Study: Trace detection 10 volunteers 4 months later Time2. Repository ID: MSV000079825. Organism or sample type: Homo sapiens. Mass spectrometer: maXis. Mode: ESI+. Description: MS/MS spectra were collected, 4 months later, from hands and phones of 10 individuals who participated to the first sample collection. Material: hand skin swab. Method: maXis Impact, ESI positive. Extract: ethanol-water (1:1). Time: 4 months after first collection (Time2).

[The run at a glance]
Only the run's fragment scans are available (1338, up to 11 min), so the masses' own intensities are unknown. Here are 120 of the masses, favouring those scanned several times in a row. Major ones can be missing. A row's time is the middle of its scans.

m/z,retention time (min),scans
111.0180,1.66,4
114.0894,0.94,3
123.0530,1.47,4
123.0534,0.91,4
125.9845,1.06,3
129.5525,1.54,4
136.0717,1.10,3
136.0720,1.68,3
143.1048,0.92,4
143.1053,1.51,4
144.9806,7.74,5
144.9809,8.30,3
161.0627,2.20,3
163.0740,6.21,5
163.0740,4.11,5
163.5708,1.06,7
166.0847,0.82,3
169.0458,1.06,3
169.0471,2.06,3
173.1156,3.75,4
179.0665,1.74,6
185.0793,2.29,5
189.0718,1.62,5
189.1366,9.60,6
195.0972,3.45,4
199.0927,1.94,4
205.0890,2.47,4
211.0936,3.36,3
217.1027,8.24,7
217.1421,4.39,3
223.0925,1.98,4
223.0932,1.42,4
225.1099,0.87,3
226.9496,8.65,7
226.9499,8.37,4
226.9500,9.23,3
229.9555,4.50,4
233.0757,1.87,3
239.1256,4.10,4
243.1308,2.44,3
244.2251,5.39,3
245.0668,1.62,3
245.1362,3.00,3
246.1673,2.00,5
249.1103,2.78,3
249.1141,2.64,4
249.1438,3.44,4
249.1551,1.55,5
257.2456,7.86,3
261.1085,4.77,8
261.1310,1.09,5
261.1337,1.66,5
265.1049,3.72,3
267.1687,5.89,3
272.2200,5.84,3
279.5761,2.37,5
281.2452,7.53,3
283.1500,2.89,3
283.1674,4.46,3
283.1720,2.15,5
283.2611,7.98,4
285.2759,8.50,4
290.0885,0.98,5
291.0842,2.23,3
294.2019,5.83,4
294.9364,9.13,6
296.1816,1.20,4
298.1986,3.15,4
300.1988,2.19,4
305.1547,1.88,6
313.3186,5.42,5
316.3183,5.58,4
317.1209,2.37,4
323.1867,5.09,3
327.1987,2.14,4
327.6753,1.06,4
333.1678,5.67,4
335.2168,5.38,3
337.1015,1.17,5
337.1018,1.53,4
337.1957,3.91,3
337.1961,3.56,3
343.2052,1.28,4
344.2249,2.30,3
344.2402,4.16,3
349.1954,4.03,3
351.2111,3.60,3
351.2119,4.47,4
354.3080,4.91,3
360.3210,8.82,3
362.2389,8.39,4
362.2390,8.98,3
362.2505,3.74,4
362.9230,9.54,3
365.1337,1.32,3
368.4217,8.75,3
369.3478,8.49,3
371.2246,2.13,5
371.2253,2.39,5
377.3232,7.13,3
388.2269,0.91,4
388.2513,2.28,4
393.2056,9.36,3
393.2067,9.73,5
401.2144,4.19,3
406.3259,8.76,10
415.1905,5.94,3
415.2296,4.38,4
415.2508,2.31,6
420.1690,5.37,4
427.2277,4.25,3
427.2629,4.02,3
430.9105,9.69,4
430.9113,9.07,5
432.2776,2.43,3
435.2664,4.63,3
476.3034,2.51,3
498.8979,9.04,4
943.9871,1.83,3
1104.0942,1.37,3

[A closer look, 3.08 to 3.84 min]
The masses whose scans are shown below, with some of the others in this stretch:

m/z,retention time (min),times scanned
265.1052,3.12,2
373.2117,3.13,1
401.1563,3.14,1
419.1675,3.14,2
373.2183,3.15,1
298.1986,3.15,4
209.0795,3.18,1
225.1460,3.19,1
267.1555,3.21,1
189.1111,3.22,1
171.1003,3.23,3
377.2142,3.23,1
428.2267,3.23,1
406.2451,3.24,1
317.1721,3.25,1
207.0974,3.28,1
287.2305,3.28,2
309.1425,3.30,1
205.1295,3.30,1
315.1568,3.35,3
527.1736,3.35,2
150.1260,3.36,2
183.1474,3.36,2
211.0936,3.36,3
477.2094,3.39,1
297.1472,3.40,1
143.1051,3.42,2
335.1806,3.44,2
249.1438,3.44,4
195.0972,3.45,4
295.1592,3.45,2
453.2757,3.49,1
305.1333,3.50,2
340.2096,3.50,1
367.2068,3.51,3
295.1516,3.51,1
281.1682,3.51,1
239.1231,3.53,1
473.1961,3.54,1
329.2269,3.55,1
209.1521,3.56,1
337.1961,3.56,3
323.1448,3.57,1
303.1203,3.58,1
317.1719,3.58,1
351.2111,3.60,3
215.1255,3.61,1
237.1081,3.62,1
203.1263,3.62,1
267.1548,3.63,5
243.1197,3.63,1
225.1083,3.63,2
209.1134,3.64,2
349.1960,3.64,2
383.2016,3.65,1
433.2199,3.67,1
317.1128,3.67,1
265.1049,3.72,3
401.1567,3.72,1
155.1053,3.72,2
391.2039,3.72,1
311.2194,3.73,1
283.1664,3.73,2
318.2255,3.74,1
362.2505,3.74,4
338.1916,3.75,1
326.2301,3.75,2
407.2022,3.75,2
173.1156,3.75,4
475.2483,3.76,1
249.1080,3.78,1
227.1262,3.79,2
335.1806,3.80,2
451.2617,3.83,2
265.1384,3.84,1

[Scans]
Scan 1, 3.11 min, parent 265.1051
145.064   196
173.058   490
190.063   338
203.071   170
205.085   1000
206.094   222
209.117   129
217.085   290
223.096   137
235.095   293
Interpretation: The ion is C14H17O5+. Confidence 1.00.
Peaks: 145.064: C10H9O+ | 173.058: C11H9O2+ | 203.071: C12H11O3+ | 205.085: C12H13O3+ | 209.117: C12H17O3+ | 217.085: C13H13O3+ | 223.096: C12H15O4+ | 235.095: C13H15O4+
Possible structures for C14H16O5 [M+H]+ (probability): COC(=O)C=CC=Cc1cc(OC)c(O)c(OC)c1 0.13 | other 0.87

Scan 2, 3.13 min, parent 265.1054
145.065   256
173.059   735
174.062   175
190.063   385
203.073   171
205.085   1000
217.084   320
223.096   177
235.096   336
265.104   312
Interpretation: The ion is C14H17O5+. Possibly formed in the source. Confidence 0.99.
Peaks: 145.065: C10H9O+ | 173.059: C11H9O2+ | 205.085: C12H13O3+ | 217.084: C13H13O3+ | 223.096: C12H15O4+ | 235.096: C13H15O4+ | 265.104: precursor

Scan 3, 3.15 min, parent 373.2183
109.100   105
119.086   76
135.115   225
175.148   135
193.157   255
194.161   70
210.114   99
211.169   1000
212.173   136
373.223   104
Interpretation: Tentatively CC1=C(CCC(C)OC2OC(CO)C(O)C(O)C2O)C(C)(C)CC(=O)C1 or a related isomer (C19H32O7, [M+H]+). Confidence 0.53.
Peaks: 109.100: C8H13+ | 119.086: C9H11+ | 135.115: C10H15+ | 175.148: C13H19+ | 193.157: C13H21O+ | 211.169: C13H23O2+ | 373.223: precursor

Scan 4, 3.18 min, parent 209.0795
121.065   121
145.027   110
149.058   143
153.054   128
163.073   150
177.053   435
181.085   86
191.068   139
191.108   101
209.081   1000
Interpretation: The ion is C11H13O4+. Confidence 0.97.
Peaks: 121.065: C8H9O+ | 145.027: C9H5O2+ | 149.058: C9H9O2+ | 153.054: C8H9O3+ | 163.073: C10H11O2+ | 177.053: C10H9O3+ | 181.085: C10H13O3+ | 191.068: C11H11O3+ | 209.081: precursor
Possible structures for C11H12O4 [M+H]+ (probability): Sinapaldehyde, COc1cc(C=CC=O)cc(OC)c1O 0.07 | COC(=O)C1=COC2OCC3=CCC1C32 0.03 | other 0.90

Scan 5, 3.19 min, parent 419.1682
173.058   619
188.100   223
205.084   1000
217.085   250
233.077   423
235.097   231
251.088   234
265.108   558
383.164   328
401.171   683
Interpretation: Tentatively syringaresinol, COc1cc(C2OCC3C(c4cc(OC)c(O)c(OC)c4)OCC23)cc(OC)c1O (C22H26O8, [M+H]+). Confidence 0.58.
Peaks: 173.058: C11H9O2+ | 205.084: C12H13O3+ | 217.085: C13H13O3+ | 235.097: C13H15O4+ | 265.108: C14H17O5+
Possible structures for C22H26O8 [M+H]+ (probability): syringaresinol, COc1cc(C2OCC3C(c4cc(OC)c(O)c(OC)c4)OCC23)cc(OC)c1O 0.58 | other 0.42

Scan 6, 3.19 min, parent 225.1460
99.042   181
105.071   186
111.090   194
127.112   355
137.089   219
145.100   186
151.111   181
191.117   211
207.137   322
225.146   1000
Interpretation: Tentative composition C13H21O3+. This scan alone may not settle the call.

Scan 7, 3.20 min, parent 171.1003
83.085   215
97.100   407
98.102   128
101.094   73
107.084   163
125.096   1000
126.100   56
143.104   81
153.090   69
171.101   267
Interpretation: The ion is C9H15O3+. Confidence 0.98.
Peaks: 83.085: C6H11+ | 97.100: C7H13+ | 101.094: C6H13O+ | 107.084: C8H11+ | 125.096: C8H13O+ | 153.090: C9H13O2+ | 171.101: precursor
Possible structures for C9H14O3 [M+H]+ (probability): 3-butyl-3-methyloxolane-2,5-dione, CCCCC1(C)CC(=O)OC1=O 0.05 | 3,3,4,4-tetramethyloxane-2,6-dione, CC1(C)CC(=O)OC(=O)C1(C)C 0.05 | 3-methyl-3-propyloxane-2,6-dione, CCCC1(C)CCC(=O)OC1=O 0.03 | other 0.87

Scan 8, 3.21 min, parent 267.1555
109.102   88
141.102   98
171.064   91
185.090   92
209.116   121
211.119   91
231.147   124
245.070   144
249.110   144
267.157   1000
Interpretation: Tentative composition C15H23O4+. This scan alone may not settle the call.

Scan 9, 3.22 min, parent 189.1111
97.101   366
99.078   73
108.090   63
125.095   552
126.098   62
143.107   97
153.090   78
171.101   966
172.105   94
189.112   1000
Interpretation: Tentatively Azelaic acid, O=C(O)CCCCCCCC(=O)O or a related isomer (C9H16O4, [M+H]+). Confidence 0.61.
Peaks: 97.101: C7H13+ | 99.078: C6H11O+ | 125.095: C8H13O+ | 143.107: C8H15O2+ | 153.090: C9H13O2+ | 171.101: C9H15O3+ | 189.112: precursor
Possible structures for C9H16O4 [M+H]+ (probability): Azelaic acid, O=C(O)CCCCCCCC(=O)O 0.33 | other 0.67

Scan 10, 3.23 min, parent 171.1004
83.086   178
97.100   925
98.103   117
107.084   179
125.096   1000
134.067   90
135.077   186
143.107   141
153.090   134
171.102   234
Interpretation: Appears at about the same time as scan 9, and the two masses fit one molecule, C9H16O4, as [M+H]+ there and [M+H-H2O]+ here. The ion is then C9H15O3+.
Peaks: 83.086: C6H11+ | 97.100: C7H13+ | 107.084: C8H11+ | 125.096: C8H13O+ | 143.107: C8H15O2+ | 153.090: C9H13O2+ | 171.102: precursor
Possible structures for C9H14O3 [M+H]+ (probability): 3-butyl-3-methyloxolane-2,5-dione, CCCCC1(C)CC(=O)OC1=O 0.05 | 3,3,4,4-tetramethyloxane-2,6-dione, CC1(C)CC(=O)OC(=O)C1(C)C 0.05 | 3-methyl-3-propyloxane-2,6-dione, CCCC1(C)CCC(=O)OC1=O 0.03 | other 0.87

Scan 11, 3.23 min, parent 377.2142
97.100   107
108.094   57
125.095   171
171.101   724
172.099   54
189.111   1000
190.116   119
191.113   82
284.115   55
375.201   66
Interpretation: Appears at about the same time as scan 9, and the two masses fit one molecule, C9H16O4, as [M+H]+ there and [2M+H]+ here. The ion is then C18H33O8+.
Peaks: 97.100: C7H13+ | 125.095: C8H13O+ | 171.101: C9H15O3+ | 189.111: C9H17O4+

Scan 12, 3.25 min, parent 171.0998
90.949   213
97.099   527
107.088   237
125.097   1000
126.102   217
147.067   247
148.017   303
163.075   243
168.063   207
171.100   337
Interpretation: Elutes with scan 9, and the two masses fit one molecule, C9H16O4, as [M+H]+ there and [M+H-H2O]+ here. That would make the ion C9H15O3+.

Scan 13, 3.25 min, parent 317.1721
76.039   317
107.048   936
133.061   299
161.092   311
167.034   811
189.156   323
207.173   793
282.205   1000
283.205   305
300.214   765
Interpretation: Tentative composition C19H25O4+. This scan alone may not settle the call. Much of the strong signal is not assigned to this ion.

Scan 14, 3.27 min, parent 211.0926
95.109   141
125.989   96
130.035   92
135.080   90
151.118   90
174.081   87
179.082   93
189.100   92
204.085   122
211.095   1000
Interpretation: The ion is C9H16NaO4+. Another ion of the same compound would help confirm this.

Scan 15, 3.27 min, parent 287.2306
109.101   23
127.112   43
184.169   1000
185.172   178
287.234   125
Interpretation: [M+H]+ of C15H30N2O3, probably carboxymethyl-dimethyl-[3-(octanoylamino)propyl]azanium, CCCCCCCC(=O)NCCC[N+](C)(C)CC(=O)[O-]. This scan alone may not settle the call. Confidence 0.76.
Peaks: 127.112: C8H15O+ (*C(=O)CCCCCCC) | 184.169: C11H22NO+ (*CCCNC(=O)CCCCCCC) | 287.234: precursor
Possible structures for C15H30N2O3 [M+H]+ (probability): carboxymethyl-dimethyl-[3-(octanoylamino)propyl]azanium, CCCCCCCC(=O)NCCC[N+](C)(C)CC(=O)[O-] 0.76 | other 0.24

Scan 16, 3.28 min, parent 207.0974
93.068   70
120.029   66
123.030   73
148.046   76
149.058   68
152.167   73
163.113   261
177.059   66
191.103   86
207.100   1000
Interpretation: The ion is C10H16NaO3+. Another ion of the same compound would help confirm this.

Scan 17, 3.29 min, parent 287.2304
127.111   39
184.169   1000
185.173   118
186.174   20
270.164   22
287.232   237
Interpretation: [M+H]+ of C15H30N2O3, probably carboxymethyl-dimethyl-[3-(octanoylamino)propyl]azanium, CCCCCCCC(=O)NCCC[N+](C)(C)CC(=O)[O-]. This scan alone may not settle the call. Confidence 0.75.
Peaks: 184.169: C11H22NO+ (*CCCNC(=O)CCCCCCC) | 287.232: precursor
Possible structures for C15H30N2O3 [M+H]+ (probability): carboxymethyl-dimethyl-[3-(octanoylamino)propyl]azanium, CCCCCCCC(=O)NCCC[N+](C)(C)CC(=O)[O-] 0.75 | other 0.25

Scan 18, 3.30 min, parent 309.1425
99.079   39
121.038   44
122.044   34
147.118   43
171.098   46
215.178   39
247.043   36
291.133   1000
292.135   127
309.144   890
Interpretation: Ion C15H21N2O5+, likely [M+H]+ of C15H20N2O5; structure open. This scan alone may not settle the call. Confidence 0.74.
Peaks: 147.118: C11H15+ | 291.133: C15H19N2O4+ | 309.144: precursor

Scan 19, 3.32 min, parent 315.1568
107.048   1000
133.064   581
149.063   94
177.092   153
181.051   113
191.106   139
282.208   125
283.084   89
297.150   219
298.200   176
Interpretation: Tentative composition C19H23O4+. Confidence 0.61.
Peaks: 107.048: C7H7O+ | 133.064: C9H9O+ | 177.092: C11H13O2+ | 181.051: C9H9O4+ | 191.106: C12H15O2+ | 297.150: C19H21O3+

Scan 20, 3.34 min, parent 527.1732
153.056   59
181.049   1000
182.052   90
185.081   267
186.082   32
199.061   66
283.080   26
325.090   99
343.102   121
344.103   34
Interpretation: Tentatively COc1cc(C(=O)OCC2OC(Oc3cc(OC)c(OC)c(OC)c3)C(O)C(O)C2O)cc(OC)c1O or a related isomer (C24H30O13, [M+H]+). Confidence 0.53. Likely class: Tannins.
Peaks: 153.056: C8H9O3+ | 181.049: C9H9O4+ | 185.081: C9H13O4+ | 199.061: C9H11O5+ | 325.090: C15H17O8+ | 343.102: C15H19O9+
Possible structures for C24H30O13 [M+H]+ (probability): COc1cc(C(=O)OCC2OC(Oc3cc(OC)c(OC)c(OC)c3)C(O)C(O)C2O)cc(OC)c1O 0.12 | COc1cc(OC)c(OC2OC(COC(=O)c3cc(OC)c(O)c(OC)c3)C(O)C(O)C2O)c(OC)c1 (in silico) 0.04 | other 0.84

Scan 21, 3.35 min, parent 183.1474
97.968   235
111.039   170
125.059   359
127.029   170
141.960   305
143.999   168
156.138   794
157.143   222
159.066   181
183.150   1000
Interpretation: Tentative composition C10H19N2O+. This scan alone may not settle the call. Much of the strong signal is not assigned to this ion.

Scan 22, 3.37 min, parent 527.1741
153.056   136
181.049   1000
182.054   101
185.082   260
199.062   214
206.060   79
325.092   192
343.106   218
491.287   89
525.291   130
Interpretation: Ion C24H31O13+, likely [M+H]+ of C24H30O13; structure open. Confidence 0.80.
Peaks: 153.056: C8H9O3+ | 181.049: C9H9O4+ | 185.082: C9H13O4+ | 325.092: C15H17O8+
Possible structures for C24H30O13 [M+H]+ (probability): COc1cc(C(=O)OCC2OC(Oc3cc(OC)c(OC)c(OC)c3)C(O)C(O)C2O)cc(OC)c1O 0.21 | COc1cc(OC)c(OC2OC(COC(=O)c3cc(OC)c(O)c(OC)c3)C(O)C(O)C2O)c(OC)c1 (in silico) 0.03 | other 0.76

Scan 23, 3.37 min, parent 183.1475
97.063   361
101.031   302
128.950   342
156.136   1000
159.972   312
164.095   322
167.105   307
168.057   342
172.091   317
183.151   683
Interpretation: Tentative composition C10H19N2O+. This scan alone may not settle the call. Much of the strong signal is not assigned to this ion.

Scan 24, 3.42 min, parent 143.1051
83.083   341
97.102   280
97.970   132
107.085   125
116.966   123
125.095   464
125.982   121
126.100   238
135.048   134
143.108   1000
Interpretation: Tentative composition C8H15O2+.

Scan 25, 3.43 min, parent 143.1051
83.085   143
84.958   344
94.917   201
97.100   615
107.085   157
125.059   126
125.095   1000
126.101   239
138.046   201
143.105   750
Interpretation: Ion C8H15O2+, likely [M+H]+ of C8H14O2; structure open. Confidence 0.94.
Peaks: 83.085: C6H11+ | 97.100: C7H13+ | 107.085: C8H11+ | 125.095: C8H13O+ | 143.105: precursor
Possible structures for C8H14O2 [M+H]+ (probability): CCCC1CCCC(=O)O1 0.19 | gamma-Octanolactone, CCCCC1CCC(=O)O1 0.05 | other 0.76

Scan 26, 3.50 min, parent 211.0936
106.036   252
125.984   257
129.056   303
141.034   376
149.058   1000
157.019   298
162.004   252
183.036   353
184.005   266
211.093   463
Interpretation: Tentative composition C11H15O4+. This scan alone may not settle the call. Much of the strong signal is not assigned to this ion.

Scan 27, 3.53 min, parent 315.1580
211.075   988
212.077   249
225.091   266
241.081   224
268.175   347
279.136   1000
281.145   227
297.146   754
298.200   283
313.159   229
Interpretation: Tentative composition C19H23O4+. Much of the strong signal is not assigned to this ion.

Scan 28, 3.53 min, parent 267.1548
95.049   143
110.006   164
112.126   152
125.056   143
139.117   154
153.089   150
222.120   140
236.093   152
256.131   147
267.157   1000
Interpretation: Tentative composition C15H23O4+. This scan alone may not settle the call. Much of the strong signal is not assigned to this ion.

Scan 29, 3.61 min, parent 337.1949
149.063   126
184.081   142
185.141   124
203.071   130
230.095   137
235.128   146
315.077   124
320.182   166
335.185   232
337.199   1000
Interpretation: Tentative composition C17H30NaO5+. The call may need more than this one scan. Much of the strong signal is not assigned to this ion.

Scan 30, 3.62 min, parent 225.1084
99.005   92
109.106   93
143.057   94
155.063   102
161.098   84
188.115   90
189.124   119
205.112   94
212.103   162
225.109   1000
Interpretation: The ion is C10H18NaO4+. Another ion of the same compound would help confirm this.

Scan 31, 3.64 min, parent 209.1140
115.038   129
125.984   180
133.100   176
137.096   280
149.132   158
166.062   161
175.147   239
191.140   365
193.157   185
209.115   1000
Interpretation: Tentative composition C12H17O3+. This scan alone may not settle the call.

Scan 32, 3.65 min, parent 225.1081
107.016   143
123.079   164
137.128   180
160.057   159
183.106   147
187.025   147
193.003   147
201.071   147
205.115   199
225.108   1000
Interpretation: The ion is C10H18NaO4+. Another ion of the same compound would help confirm this. Much of the strong signal is not assigned to this ion.

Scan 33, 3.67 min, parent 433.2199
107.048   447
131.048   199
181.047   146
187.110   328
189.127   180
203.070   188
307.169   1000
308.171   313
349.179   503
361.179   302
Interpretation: Ion C24H33O7+, likely [M+H]+ of C24H32O7; structure open. Confidence 0.94.
Peaks: 107.048: C7H7O+ | 131.048: C9H7O+ | 187.110: C13H15O+ | 189.127: C13H17O+ | 203.070: C12H11O3+ | 307.169: C21H23O2+ | 349.179: C23H25O3+ | 361.179: C24H25O3+

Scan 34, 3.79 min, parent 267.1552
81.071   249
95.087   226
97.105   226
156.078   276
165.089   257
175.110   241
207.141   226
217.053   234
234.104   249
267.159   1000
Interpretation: Tentative composition C15H23O4+. This scan alone may not settle the call. Much of the strong signal is not assigned to this ion.

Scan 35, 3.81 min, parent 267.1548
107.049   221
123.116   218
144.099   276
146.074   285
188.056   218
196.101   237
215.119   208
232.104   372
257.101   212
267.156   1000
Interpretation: Tentative composition C15H23O4+. This scan alone may not settle the call. Much of the strong signal is not assigned to this ion.

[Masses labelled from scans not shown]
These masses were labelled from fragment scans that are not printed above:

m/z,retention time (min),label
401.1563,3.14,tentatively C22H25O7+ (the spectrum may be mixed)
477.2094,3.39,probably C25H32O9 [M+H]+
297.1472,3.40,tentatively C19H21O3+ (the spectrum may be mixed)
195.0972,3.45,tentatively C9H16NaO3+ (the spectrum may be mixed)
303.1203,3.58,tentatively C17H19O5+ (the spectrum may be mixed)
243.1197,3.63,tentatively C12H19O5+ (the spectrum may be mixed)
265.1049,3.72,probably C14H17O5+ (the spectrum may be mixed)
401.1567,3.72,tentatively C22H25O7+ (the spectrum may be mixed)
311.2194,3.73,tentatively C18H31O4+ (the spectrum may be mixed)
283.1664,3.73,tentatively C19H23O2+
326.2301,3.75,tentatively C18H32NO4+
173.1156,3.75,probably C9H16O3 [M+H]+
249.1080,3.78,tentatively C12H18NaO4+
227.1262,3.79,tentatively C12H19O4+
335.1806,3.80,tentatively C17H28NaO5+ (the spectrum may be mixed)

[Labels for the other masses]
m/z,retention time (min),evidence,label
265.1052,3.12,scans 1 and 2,C14H17O5+
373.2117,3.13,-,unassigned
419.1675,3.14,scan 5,"tentatively syringaresinol, C22H26O8 [M+H]+"
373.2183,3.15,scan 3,"tentatively CC1=C(CCC(C)OC2OC(CO)C(O)C(O)C2O)C(C)(C)CC(=O)C1 or an isomer, C19H32O7 [M+H]+"
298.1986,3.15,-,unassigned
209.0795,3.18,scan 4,C11H13O4+
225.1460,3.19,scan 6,tentatively C13H21O3+
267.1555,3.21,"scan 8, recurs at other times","tentatively C15H23O4+ (perhaps background, or a peak's tail)"
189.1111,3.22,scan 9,"tentatively Azelaic acid or an isomer, C9H16O4 [M+H]+"
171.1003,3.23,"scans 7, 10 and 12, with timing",probably [M+H-H2O]+ of the molecule that gives 189.1111 (tentatively Azelaic acid or an isomer)
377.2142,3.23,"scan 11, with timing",probably [2M+H]+ of the molecule that gives 189.1111 (tentatively Azelaic acid or an isomer)
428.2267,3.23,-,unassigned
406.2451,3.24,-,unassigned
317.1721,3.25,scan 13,tentatively C19H25O4+ (the spectrum may be mixed)
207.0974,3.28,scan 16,probably C10H16NaO3+
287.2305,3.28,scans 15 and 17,"likely carboxymethyl-dimethyl-[3-(octanoylamino)propyl]azanium, C15H30N2O3 [M+H]+, usually a lab contaminant"
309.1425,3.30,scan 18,probably C15H20N2O5 [M+H]+
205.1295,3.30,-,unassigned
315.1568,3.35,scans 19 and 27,tentatively C19H23O4+
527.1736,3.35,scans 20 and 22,"tentatively COc1cc(C(=O)OCC2OC(Oc3cc(OC)c(OC)c(OC)c3)C(O)C(O)C2O)cc(OC)c1O or an isomer, C24H30O13 [M+H]+"
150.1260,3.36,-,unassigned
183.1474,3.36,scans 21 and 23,tentatively C10H19N2O+ (the spectrum may be mixed)
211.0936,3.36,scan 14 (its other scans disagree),probably C9H16NaO4+
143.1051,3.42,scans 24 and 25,probably C8H14O2 [M+H]+
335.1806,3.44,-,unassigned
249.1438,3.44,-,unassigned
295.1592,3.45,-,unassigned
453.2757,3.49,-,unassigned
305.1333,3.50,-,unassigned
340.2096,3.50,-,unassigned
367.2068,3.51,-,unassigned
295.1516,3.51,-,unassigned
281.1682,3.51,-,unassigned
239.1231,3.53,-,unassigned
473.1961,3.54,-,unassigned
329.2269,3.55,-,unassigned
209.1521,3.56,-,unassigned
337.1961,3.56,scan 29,tentatively C17H30NaO5+ (the spectrum may be mixed)
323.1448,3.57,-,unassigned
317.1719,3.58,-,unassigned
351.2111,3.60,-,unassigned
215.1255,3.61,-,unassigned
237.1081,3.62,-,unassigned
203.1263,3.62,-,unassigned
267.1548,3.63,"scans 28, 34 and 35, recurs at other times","tentatively C15H23O4+ (the spectrum may be mixed) (perhaps background, or a peak's tail)"
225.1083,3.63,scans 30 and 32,probably C10H18NaO4+
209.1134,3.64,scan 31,tentatively C12H17O3+
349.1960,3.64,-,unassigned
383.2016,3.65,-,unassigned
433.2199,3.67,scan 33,probably C24H32O7 [M+H]+
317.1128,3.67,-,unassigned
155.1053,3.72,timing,probably [M+H-H2O]+ of the molecule that gives 173.1156 (C9H16O3)
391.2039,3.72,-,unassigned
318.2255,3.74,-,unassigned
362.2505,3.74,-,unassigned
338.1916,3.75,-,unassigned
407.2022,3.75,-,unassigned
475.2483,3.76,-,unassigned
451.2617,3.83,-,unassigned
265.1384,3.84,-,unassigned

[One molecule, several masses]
- At 3.22 min, 3 masses probably come from one molecule, tentatively Azelaic acid or an isomer (C9H16O4): 189.1111 [M+H]+, 171.1003 [M+H-H2O]+ and 377.2142 [2M+H]+.
- At 3.75 min, 2 masses probably come from one molecule, C9H16O3: 173.1156 [M+H]+ and 155.1053 [M+H-H2O]+.